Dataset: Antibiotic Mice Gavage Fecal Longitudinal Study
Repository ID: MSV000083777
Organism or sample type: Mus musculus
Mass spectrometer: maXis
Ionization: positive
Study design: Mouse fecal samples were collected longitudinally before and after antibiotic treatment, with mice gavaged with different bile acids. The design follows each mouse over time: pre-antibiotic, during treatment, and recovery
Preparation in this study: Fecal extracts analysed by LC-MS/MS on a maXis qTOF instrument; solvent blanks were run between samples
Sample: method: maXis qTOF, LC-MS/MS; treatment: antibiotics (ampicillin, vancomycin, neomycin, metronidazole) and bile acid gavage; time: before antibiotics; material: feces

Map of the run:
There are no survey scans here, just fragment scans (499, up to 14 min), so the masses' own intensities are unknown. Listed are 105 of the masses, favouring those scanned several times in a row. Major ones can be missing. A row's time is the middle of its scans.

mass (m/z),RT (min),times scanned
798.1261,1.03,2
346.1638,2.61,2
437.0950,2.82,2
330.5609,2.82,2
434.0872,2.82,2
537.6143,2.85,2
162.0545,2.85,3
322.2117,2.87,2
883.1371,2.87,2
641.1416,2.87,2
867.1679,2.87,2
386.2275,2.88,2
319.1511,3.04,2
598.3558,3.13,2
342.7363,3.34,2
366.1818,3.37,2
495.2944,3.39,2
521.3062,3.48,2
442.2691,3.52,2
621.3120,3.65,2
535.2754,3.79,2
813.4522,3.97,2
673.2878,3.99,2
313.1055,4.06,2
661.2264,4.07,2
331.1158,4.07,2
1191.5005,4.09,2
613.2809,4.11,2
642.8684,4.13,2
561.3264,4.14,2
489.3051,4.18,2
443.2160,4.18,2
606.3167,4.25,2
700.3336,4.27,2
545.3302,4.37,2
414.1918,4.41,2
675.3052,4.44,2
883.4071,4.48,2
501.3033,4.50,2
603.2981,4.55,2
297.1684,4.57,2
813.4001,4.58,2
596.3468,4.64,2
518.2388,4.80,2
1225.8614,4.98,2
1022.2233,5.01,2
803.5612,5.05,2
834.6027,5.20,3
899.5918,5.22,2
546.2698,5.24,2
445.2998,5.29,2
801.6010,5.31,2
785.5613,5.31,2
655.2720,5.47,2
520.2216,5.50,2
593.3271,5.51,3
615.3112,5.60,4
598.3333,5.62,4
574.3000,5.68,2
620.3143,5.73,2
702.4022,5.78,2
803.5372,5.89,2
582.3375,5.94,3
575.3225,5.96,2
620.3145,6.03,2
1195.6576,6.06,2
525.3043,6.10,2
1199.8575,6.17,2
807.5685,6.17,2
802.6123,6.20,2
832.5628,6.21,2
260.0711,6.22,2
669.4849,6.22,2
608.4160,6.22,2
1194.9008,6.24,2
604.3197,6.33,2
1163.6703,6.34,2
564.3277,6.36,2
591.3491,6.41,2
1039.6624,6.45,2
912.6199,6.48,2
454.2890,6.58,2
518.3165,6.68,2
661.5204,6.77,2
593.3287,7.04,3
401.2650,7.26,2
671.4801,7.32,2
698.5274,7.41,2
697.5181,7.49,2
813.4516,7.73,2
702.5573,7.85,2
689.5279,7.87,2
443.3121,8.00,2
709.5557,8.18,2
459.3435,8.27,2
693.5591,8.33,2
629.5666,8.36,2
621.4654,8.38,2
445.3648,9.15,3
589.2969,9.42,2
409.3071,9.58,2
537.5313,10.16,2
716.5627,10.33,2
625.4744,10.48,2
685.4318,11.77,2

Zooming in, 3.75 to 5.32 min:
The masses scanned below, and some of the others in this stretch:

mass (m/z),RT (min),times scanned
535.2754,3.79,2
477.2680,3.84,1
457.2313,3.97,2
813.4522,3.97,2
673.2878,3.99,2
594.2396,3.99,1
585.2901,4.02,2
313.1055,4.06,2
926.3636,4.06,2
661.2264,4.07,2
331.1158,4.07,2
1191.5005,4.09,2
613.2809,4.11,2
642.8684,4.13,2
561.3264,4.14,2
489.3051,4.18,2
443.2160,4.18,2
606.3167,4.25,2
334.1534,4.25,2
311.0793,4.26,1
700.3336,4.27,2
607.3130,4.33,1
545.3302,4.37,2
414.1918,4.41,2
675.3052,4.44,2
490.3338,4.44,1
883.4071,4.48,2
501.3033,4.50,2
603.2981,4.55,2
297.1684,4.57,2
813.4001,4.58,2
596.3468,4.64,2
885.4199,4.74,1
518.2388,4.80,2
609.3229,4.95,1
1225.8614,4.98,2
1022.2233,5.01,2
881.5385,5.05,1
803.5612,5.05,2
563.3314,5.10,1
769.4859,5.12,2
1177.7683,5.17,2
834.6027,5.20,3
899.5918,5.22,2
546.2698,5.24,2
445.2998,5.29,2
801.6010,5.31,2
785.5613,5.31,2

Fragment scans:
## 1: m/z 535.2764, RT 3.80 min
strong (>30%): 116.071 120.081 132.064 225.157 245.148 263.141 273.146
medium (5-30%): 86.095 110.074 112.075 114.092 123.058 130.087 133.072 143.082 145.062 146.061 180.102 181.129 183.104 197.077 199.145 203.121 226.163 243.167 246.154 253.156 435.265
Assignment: Low-mass fragments fit 130.087 C6H12NO2+, 120.081 C8H10N+, 116.071 C5H10NO2+, 114.092 C6H12NO+, 86.095 C5H12N+. Commonly read as 120.081 (phenylalanine immonium), 86.095 (leucine or isoleucine immonium), though other structures fit.

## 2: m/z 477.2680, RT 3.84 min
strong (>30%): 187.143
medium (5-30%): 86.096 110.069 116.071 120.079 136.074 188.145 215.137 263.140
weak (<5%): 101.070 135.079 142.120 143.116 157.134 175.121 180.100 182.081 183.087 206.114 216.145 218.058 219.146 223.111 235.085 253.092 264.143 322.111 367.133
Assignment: Low-mass fragments fit 116.071 C5H10NO2+, 86.096 C5H12N+.

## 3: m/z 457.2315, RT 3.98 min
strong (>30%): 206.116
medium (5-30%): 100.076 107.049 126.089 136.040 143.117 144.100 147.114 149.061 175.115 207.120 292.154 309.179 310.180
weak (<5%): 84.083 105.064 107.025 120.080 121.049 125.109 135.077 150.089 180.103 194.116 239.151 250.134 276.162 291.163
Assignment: Tentative composition C25H33N2O6+. (p = 0.50).
Peak assignments: 309.179 = C16H25N2O4+; 292.154 = C16H22NO4+; 194.116 = C11H16NO2+; 143.117 = C7H15N2O+; 120.080 = C8H10N+; 107.049 = C7H7O+; 100.076 = C5H10NO+
Structure candidates for C25H32N2O6 [M+H]+, most likely first: O=C(O)CCCN(CCCNC(=O)CCc1ccc(O)cc1)C(=O)CCc1ccc(O)cc1 (in silico) 12%; other 88%

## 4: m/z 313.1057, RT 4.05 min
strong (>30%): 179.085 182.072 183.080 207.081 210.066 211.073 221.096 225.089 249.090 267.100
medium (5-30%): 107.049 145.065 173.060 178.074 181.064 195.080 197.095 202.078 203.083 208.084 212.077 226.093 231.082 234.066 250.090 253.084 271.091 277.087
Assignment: Ion C18H17O5+, likely [M+H]+ of C18H16O5; structure open. (p = 0.86).
Peak assignments: 277.087 = C18H13O3+ (loss of 2 H2O); 267.100 = C17H15O3+ (loss of CH2O2); 249.090 = C17H13O2+ (loss of CH2O2 + H2O); 234.066 = C16H10O2+•; 231.082 = C17H11O+; 225.089 = C15H13O2+ (loss of C3H4O3); 221.096 = C16H13O+ (loss of C2H4O4); 207.081 = C15H11O+; 202.078 = C16H10+•; 197.095 = C14H13O+; 195.080 = C14H11O+; 183.080 = C13H11O+; 182.072 = C13H10O+•; 181.064 = C13H9O+; 179.085 = C14H11+; 173.060 = C11H9O2+; 145.065 = C10H9O+; 107.049 = C7H7O+

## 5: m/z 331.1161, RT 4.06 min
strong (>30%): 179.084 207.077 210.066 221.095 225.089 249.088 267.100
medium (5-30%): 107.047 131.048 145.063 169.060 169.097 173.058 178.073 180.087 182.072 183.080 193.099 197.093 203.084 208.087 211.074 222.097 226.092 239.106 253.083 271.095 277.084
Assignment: Tentative composition C18H19O6+. This ion alone may not settle the call.

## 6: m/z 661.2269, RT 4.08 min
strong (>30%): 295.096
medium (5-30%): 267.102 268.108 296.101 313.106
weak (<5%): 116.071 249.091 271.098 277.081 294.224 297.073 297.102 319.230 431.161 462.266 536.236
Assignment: Tentative composition C36H37O12+. (p = 0.66).
Peak assignments: 313.106 = C18H17O5+; 295.096 = C18H15O4+; 267.102 = C17H15O3+; 249.091 = C17H13O2+

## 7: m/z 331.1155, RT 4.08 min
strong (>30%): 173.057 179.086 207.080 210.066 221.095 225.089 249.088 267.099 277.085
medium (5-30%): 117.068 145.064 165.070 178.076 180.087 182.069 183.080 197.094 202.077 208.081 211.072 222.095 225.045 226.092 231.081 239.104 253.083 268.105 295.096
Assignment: Neutral losses: 2 H2O to 295.096, 3 H2O to 277.085, CH2O2 + H2O to 267.099.

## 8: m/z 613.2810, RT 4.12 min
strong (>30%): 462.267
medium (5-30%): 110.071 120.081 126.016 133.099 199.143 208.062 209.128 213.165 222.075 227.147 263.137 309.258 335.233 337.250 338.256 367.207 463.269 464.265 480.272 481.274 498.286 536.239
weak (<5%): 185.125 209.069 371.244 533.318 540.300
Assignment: Tentative composition C26H49N2O10S2+. (p = 0.59).
Peak assignments: 335.233 = C19H31N2O3+; 309.258 = C23H33+; 227.147 = C13H23OS+; 222.075 = C11H12NO4+; 209.128 = C11H17N2O2+; 199.143 = C10H19N2O2+; 120.081 = C8H10N+
Structure candidates for C26H45NO10S2 [M+NH4]+, most likely first: 3-Sulfocholyltaurine, CC(CCC(=O)NCCS(=O)(=O)O)C1CCC2C3C(O)CC4CC(OS(=O)(=O)O)CCC4(C)C3CC(O)C12C 37%; CC(CCC(=O)NCCS(=O)(=O)O)C1CCC2C3C(OS(=O)(=O)O)CC4CC(O)CCC4(C)C3CC(O)C12C 4%; other 59%

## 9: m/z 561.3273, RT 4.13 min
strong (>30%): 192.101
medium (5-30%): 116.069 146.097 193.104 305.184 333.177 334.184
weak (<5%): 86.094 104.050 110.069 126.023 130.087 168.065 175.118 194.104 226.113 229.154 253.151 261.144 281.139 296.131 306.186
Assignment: Ion C29H45N4O7+, likely [M+H]+ of C29H44N4O7; structure open. This scan alone may not settle the call. (p = 0.87).
Peak assignments: 333.177 = C13H25N4O6+; 305.184 = C17H25N2O3+; 229.154 = C11H21N2O3+; 192.101 = C11H14NO2+; 146.097 = C10H12N+

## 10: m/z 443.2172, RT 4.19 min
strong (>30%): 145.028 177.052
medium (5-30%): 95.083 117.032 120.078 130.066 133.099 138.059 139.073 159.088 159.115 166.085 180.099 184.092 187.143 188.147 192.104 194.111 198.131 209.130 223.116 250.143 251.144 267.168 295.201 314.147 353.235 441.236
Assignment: Tentative composition C24H31N2O6+.

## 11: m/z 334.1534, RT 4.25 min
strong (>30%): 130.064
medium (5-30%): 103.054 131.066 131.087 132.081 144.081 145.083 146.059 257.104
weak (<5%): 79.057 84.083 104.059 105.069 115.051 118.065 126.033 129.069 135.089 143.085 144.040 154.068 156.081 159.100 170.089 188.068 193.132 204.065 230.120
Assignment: Ion C20H20N3O2+, likely [M+H]+ of C20H19N3O2; structure open. (p = 0.93). Likely class: Indoles and derivatives.
Peak assignments: 146.059 = C9H8NO+; 144.081 = C10H10N+; 143.085 = C11H11+; 132.081 = C9H10N+; 130.064 = C9H8N+; 118.065 = C8H8N+; 115.051 = C4H7N2O2+; 105.069 = C8H9+; 103.054 = C8H7+

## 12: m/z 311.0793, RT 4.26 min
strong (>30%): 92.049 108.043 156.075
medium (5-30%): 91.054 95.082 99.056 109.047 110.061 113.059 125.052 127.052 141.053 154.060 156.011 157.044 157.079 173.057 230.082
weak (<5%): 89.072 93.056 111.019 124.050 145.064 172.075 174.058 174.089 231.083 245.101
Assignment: The ion is C12H15N4O4S+. (p = 0.91). Likely class: Benzene and substituted derivatives. This scan alone may not settle the call.
Peak assignments: 173.057 = C9H7N3O+•; 157.044 = C6H9N2OS+; 156.011 = C6H6NO2S+; 154.060 = C6H8N3O2+; 124.050 = C5H6N3O+; 111.019 = C4H3N2O2+; 108.043 = C6H6NO+; 99.056 = C4H7N2O+; 92.049 = C6H6N+; 91.054 = C7H7+

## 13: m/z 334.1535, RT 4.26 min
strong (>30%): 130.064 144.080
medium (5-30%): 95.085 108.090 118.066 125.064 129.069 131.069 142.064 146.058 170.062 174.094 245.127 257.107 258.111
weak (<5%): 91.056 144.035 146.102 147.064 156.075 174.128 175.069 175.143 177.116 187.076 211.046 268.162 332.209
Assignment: Ion C20H20N3O2+, likely [M+H]+ of C20H19N3O2; structure open. (p = 0.94). Likely class: Indoles and derivatives.
Peak assignments: 257.107 = C18H13N2+ (loss of C2H7NO2); 245.127 = C14H17N2O2+ (loss of C6H3N); 174.128 = C12H16N+; 144.080 = C10H10N+; 142.064 = C10H8N+; 130.064 = C9H8N+; 129.069 = C10H9+; 95.085 = C7H11+

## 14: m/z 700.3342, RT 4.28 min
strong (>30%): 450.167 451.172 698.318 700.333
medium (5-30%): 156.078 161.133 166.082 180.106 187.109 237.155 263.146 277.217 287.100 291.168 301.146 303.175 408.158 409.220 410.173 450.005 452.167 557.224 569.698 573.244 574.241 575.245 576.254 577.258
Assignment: Tentatively CC(CCC(=O)NCCS(=O)(=O)O)C1CCC2C3C(O)CC4CC(OC5OC(CO)C(O)C(O)C5O)CCC4(C)C3CC(O)C12C or a related isomer (C32H55NO12S, [M+Na]+). This scan alone may not settle the call. (p = 0.51).
Peak assignments: 700.333 = C32H55NNaO12S+ (precursor); 450.167 = C21H31NaO7S+•; 263.146 = C16H23OS+; 187.109 = C11H16NaO+; 161.133 = C12H17+; 156.078 = C9H11NNa+

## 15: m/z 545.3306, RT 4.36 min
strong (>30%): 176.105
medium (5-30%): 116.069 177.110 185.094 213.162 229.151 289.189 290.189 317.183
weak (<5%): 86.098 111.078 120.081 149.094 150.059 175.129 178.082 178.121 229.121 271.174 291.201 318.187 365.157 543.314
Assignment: Ion C29H45N4O6+, likely [M+H]+ of C29H44N4O6; structure open. (p = 0.75).
Peak assignments: 290.189 = C21H24N+; 213.162 = C16H21+

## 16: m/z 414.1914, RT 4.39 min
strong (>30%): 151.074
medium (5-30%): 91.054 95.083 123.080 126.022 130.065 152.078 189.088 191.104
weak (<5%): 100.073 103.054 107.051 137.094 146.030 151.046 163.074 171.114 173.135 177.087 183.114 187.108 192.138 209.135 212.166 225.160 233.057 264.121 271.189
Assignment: Low-mass fragments fit 130.065 C9H8N+, 91.054 C7H7+.

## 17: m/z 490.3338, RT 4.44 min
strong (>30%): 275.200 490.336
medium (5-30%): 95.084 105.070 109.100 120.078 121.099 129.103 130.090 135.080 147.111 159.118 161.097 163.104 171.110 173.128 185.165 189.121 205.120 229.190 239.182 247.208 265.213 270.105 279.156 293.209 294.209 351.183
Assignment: Low-mass fragments fit 109.100 C8H13+, 105.070 C8H9+.

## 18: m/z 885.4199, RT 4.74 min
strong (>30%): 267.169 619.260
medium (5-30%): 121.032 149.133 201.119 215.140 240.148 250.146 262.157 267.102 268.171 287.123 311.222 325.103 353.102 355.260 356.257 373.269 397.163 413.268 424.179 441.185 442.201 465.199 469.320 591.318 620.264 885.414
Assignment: Low-mass fragments fit 149.133 C11H17+.

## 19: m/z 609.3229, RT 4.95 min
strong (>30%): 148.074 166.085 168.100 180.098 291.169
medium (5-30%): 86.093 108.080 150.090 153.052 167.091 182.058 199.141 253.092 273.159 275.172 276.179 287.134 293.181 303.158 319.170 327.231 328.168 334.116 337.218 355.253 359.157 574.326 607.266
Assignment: Ion C33H45N4O7+, likely [M+H]+ of C33H44N4O7; structure open. (p = 0.83). Likely class: Tetrapyrroles and derivatives.
Peak assignments: 359.157 = C14H23N4O7+; 355.253 = C14H35N4O6+; 328.168 = C23H22NO+; 327.231 = C22H31O2+; 319.170 = C22H23O2+; 303.158 = C18H23O4+; 293.181 = C11H25N4O5+; 291.169 = C16H23N2O3+; 287.134 = C11H19N4O5+; 276.179 = C13H26NO5+; 275.172 = C11H23N4O4+; 273.159 = C16H21N2O2+; 253.092 = C10H13N4O4+; 180.098 = C5H14N3O4+; 168.100 = C7H12N4O+•; 166.085 = C9H12NO2+; 150.090 = C7H10N4+•
Structure candidates for C33H44N4O7 [M+H]+, most likely first: CCC1=C(C)C(Cc2[nH]c(Cc3[nH]c(CC4NC(=O)C(C)=C4CCO)c(C)c3CCC(=O)O)c(CCC(=O)O)c2C)NC1=O 10%; other 90%

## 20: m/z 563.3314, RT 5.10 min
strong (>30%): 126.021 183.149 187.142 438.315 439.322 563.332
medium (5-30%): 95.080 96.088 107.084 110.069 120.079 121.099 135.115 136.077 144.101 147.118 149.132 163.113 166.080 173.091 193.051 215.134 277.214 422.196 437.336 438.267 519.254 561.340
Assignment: Tentative composition C27H51N2O8S+. This scan alone may not settle the call. (p = 0.55).
Peak assignments: 563.332 = C27H51N2O8S+ (precursor); 438.267 = C24H40NO4S+; 437.336 = C25H45N2O4+; 277.214 = C13H29N2O4+; 193.051 = C13H7NO+•; 183.149 = C10H19N2O+; 166.080 = C10H14S+•; 149.132 = C11H17+; 144.101 = C7H14NO2+; 126.021 = C2H8NO3S+

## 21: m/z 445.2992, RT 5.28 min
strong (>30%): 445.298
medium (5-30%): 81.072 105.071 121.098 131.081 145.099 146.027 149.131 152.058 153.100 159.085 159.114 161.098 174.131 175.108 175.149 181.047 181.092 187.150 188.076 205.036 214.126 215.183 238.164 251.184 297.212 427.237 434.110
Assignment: Low-mass fragments fit 131.081 C5H11N2O2+.

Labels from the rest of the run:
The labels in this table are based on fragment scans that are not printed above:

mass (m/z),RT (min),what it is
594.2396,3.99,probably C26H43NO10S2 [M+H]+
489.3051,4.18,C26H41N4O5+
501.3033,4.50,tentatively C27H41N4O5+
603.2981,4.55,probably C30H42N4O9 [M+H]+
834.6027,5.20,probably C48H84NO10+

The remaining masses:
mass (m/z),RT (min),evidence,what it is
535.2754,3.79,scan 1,unknown
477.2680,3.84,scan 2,unknown
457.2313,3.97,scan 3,tentatively C25H33N2O6+
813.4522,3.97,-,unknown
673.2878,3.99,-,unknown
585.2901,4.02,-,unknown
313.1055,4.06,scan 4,probably C18H16O5 [M+H]+
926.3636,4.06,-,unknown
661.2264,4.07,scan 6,tentatively C36H37O12+
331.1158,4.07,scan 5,tentatively C18H19O6+
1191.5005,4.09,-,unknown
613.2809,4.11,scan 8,tentatively C26H49N2O10S2+
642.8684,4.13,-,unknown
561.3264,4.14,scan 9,probably C29H44N4O7 [M+H]+
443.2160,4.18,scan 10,tentatively C24H31N2O6+
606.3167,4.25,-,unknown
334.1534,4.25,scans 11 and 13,probably C20H19N3O2 [M+H]+
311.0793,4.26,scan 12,probably C12H15N4O4S+
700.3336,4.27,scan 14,"tentatively CC(CCC(=O)NCCS(=O)(=O)O)C1CCC2C3C(O)CC4CC(OC5OC(CO)C(O)C(O)C5O)CCC4(C)C3CC(O)C12C or an isomer, C32H55NO12S [M+Na]+"
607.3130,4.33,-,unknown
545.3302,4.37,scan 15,probably C29H44N4O6 [M+H]+
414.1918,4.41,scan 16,unknown
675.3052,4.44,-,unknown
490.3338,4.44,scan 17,unknown
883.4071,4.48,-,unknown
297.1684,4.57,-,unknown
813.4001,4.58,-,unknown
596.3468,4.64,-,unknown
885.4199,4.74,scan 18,unknown
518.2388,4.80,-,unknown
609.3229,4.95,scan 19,probably C33H44N4O7 [M+H]+
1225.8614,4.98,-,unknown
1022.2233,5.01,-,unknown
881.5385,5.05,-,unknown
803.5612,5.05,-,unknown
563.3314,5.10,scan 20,tentatively C27H51N2O8S+
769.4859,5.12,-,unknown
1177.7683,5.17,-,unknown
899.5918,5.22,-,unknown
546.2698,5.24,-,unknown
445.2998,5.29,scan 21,unknown
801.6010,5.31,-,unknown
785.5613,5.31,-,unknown